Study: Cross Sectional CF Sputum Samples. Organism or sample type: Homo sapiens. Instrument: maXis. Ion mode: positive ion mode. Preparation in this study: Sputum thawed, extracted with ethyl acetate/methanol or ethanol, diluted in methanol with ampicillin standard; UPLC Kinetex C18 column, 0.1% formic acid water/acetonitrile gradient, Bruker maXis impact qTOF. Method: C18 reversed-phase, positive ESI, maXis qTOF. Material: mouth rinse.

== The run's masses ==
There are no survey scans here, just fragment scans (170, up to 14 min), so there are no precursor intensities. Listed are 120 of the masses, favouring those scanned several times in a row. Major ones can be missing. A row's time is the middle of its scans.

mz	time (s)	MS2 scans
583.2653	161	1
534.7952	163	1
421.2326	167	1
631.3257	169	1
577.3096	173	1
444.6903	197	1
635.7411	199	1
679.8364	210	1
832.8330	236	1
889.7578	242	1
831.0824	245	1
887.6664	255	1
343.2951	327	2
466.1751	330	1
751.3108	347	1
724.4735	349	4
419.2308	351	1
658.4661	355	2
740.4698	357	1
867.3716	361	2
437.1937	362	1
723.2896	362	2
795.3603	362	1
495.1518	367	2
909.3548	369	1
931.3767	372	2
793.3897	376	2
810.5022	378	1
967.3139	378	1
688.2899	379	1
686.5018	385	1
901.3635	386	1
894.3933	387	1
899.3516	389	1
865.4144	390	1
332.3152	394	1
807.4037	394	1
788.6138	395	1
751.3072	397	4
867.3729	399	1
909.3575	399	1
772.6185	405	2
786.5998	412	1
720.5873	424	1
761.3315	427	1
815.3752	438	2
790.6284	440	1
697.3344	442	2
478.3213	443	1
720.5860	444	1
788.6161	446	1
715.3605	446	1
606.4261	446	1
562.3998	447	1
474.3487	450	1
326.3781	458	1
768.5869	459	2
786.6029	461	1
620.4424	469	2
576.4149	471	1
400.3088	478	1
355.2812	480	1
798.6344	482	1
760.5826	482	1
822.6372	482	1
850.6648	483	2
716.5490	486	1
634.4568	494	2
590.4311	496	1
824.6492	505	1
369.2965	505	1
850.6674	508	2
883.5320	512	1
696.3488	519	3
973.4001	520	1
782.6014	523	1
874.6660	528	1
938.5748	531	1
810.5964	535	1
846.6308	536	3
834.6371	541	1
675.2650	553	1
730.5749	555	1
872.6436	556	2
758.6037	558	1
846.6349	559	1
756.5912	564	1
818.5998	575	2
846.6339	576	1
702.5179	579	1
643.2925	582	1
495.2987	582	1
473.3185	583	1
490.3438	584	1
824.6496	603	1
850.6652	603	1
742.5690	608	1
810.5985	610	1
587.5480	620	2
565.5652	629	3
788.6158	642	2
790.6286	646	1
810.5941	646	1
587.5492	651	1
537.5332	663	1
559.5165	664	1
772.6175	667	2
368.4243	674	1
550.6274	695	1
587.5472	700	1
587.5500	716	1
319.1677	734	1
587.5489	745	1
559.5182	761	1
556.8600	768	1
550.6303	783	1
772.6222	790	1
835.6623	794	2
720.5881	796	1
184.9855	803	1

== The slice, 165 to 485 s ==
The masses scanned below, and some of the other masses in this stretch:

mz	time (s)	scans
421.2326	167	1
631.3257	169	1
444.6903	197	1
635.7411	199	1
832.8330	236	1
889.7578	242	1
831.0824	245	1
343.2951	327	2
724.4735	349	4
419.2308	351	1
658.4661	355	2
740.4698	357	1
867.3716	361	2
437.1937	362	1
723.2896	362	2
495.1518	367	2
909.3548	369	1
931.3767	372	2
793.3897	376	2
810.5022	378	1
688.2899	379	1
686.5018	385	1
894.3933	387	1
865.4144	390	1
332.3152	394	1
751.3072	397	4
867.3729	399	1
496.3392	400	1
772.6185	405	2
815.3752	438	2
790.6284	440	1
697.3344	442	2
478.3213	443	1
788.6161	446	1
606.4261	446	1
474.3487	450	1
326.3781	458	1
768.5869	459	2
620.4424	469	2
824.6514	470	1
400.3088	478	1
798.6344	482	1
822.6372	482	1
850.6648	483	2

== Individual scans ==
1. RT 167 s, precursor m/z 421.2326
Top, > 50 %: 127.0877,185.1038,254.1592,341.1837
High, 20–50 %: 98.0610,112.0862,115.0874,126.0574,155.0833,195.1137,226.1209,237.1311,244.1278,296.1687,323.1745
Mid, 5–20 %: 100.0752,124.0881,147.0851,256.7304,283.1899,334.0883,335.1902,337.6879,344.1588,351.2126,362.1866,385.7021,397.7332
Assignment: Small ions: 127.0877 C6H11N2O+, 115.0874 C5H11N2O+, 112.0862 C5H10N3+, 98.0610 C5H8NO+.

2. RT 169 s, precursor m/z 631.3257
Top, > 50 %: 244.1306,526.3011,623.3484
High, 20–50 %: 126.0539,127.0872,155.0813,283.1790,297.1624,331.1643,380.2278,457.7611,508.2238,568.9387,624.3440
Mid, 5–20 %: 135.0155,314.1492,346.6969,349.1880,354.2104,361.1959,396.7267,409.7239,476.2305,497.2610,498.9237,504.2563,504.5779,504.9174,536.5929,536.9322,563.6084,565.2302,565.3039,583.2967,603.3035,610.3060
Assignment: Small ions: 127.0872 C6H11N2O+.

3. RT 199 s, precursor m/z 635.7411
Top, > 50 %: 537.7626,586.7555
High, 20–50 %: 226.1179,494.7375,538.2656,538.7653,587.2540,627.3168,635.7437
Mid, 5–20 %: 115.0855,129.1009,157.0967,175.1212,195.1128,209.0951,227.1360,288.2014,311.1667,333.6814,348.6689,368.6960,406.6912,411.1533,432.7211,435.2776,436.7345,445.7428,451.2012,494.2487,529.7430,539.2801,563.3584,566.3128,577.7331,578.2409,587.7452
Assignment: Neutral losses: H3PO4 to 537.7626. Small ions: 115.0855 C5H11N2O+.

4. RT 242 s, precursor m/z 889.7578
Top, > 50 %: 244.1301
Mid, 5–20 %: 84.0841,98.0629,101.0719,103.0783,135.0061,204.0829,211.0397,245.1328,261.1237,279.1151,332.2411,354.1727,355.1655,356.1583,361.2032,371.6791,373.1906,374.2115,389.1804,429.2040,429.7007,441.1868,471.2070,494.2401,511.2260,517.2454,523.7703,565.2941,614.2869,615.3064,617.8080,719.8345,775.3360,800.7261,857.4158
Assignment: Small ions: 101.0719 C4H9N2O+.

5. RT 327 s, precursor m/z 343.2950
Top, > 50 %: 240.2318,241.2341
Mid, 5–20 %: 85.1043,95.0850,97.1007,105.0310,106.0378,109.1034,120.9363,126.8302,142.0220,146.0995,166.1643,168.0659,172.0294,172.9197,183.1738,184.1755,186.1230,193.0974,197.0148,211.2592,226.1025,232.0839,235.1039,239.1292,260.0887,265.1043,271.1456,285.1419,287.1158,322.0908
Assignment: Composition C19H39N2O3+; not identified further. Much of the strong signal is not assigned to this ion.

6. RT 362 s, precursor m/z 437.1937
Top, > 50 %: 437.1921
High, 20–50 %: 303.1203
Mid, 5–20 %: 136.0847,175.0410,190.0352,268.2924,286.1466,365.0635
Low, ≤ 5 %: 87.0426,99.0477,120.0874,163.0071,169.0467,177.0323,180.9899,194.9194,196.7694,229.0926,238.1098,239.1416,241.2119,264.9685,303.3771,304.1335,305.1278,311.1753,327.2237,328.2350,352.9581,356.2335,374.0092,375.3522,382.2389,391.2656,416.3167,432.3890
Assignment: Tentative composition C24H30NaO6+. A better scan would help confirm this.

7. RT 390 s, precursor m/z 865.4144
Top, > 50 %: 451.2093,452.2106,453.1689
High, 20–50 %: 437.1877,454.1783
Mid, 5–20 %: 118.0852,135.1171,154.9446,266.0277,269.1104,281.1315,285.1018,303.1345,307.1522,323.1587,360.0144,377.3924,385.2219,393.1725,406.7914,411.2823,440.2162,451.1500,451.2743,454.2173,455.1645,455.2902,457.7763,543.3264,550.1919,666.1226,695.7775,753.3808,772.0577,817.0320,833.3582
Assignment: Small ions: 135.1171 C10H15+, 118.0852 C5H12NO2+.

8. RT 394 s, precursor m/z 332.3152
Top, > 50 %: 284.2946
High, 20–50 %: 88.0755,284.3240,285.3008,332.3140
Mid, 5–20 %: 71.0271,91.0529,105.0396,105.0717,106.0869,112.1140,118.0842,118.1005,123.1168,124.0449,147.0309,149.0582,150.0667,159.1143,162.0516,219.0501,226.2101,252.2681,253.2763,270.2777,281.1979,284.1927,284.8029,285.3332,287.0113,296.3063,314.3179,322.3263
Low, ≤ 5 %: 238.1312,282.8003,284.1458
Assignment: Tentative composition C19H42NO3+.
Peak assignments:
  88.0755: C4H10NO+
  106.0869: C4H12NO2+
  123.1168: C9H15+
  252.2681: C17H34N+
  270.2777: C17H36NO+
  284.2946: C18H38NO+
  332.3140: C19H42NO3+ precursor

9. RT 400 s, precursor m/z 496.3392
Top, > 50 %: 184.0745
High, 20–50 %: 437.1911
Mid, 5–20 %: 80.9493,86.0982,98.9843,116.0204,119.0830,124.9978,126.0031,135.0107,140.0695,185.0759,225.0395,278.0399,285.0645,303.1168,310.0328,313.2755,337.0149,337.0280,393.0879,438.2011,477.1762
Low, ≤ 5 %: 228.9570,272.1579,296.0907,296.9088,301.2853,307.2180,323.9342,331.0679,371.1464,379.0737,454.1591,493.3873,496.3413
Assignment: Composition C24H51NO7P+; not identified further.
Peak assignments:
  98.9843: H4O4P+
  140.0695: C7H10NO2+
  313.2755: C19H37O3+
  496.3413: C24H51NO7P+ precursor

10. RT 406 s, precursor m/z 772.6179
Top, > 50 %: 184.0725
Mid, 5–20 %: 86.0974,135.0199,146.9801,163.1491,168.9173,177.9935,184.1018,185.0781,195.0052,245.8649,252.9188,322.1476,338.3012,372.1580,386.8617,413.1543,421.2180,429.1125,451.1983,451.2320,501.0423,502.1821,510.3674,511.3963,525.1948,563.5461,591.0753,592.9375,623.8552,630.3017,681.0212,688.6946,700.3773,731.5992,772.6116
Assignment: Likely the lipid PC O-36:2 (C44H86NO7P, [M+H]+).
Peak assignments:
  86.0974: C5H12N+
  135.0199: C4H8O3P+
  163.1491: C12H19+
  195.0052: C5H8O6P+
  731.5992: C42H84O7P+

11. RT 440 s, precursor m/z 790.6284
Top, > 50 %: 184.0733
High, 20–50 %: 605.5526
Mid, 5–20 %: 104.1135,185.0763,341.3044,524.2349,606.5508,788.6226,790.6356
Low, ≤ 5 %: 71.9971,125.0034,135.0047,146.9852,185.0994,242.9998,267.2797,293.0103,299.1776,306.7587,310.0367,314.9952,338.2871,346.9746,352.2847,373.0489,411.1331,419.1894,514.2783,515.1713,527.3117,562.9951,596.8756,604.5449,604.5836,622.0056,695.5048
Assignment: Composition C44H89NO8P+; not identified further.
Peak assignments:
  341.3044: C21H41O3+
  604.5836: C43H74N+
  605.5526: C39H73O4+
  790.6356: C44H89NO8P+ precursor

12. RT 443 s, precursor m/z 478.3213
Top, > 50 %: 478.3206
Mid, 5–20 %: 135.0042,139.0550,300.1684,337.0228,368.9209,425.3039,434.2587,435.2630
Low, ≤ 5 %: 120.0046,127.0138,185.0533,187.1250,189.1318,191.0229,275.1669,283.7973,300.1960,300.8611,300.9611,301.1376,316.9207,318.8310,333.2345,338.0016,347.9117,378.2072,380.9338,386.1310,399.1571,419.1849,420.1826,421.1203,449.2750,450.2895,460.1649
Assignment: Tentative composition C33H40N3+. A better scan would help confirm this.

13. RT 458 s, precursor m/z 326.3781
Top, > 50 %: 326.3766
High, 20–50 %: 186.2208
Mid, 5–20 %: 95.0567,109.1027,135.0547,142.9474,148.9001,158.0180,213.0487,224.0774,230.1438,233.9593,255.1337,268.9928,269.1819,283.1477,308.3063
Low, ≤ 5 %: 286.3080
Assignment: Composition C22H48N+; not identified further.

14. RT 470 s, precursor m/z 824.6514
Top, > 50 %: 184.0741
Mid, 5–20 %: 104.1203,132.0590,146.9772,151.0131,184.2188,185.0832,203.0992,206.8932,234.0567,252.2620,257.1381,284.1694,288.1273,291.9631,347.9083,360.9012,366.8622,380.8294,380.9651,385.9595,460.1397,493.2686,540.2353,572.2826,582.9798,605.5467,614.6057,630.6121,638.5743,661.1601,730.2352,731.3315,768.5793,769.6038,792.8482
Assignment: Tentatively the lipid PC O-40:4 (C48H90NO7P, [M+H]+).
Peak assignments:
  605.5467: C39H73O4+
  614.6057: C38H80NO4+

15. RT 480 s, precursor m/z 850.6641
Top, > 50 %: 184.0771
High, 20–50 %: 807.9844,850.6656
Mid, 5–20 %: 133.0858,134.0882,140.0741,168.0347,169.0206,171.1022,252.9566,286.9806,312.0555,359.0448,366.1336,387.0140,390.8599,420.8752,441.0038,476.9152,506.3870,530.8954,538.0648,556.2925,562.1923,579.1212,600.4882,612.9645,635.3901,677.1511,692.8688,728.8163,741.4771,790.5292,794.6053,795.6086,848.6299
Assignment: Tentative composition C50H93NO7P+. A better scan would help confirm this.

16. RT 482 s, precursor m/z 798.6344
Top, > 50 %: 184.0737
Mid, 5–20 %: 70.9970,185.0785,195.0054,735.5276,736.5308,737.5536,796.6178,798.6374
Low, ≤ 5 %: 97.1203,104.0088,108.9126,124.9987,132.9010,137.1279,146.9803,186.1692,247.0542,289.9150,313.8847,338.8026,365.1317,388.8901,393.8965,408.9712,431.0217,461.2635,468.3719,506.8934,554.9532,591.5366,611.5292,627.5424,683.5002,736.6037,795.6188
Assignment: Ion C46H89NO7P+, likely [M+H]+ of C46H88NO7P; structure open.
Peak assignments:
  124.9987: C2H6O4P+
  195.0054: C5H8O6P+
  461.2635: C23H42O7P+
  683.5002: C39H72O7P+
  798.6374: C46H89NO7P+ precursor

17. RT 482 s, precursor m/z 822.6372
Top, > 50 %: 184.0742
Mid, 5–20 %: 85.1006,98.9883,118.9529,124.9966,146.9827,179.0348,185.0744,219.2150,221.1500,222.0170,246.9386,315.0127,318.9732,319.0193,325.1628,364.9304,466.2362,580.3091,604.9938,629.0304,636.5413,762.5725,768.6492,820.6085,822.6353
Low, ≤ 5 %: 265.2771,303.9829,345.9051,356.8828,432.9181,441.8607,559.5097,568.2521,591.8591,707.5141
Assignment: Likely the lipid PC O-40:5 (C48H88NO7P, [M+H]+).
Peak assignments:
  85.1006: C6H13+
  118.9529: C2O4P+
  179.0348: C9H7O4+
  559.5097: C37H67O3+
  822.6353: C48H89NO7P+ precursor

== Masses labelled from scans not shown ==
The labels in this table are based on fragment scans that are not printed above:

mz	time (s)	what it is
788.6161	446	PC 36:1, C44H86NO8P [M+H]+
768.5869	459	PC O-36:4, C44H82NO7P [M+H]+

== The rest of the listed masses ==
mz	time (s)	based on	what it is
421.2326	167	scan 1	no label
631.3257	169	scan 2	no label
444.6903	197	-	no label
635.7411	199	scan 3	no label
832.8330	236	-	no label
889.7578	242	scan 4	no label
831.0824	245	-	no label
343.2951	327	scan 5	probably C19H39N2O3+ (the spectrum may be mixed)
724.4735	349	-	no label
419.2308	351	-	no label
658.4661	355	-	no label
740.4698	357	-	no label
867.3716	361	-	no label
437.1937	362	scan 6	tentatively C24H30NaO6+
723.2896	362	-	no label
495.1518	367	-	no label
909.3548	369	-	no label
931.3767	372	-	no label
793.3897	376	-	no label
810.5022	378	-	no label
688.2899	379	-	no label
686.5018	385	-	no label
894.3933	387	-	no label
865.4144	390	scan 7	no label
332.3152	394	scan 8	tentatively C19H42NO3+
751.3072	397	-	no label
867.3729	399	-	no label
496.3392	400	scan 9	C24H51NO7P+
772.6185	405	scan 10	likely PC O-36:2, C44H86NO7P [M+H]+
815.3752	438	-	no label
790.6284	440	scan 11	C44H89NO8P+
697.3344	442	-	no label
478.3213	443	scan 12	tentatively C33H40N3+
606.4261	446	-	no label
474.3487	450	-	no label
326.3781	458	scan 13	probably C22H48N+
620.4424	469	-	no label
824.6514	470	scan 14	tentatively PC O-40:4, C48H90NO7P [M+H]+
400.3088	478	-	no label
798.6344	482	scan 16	probably C46H88NO7P [M+H]+
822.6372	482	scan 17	likely PC O-40:5, C48H88NO7P [M+H]+
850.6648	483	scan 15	tentatively C50H93NO7P+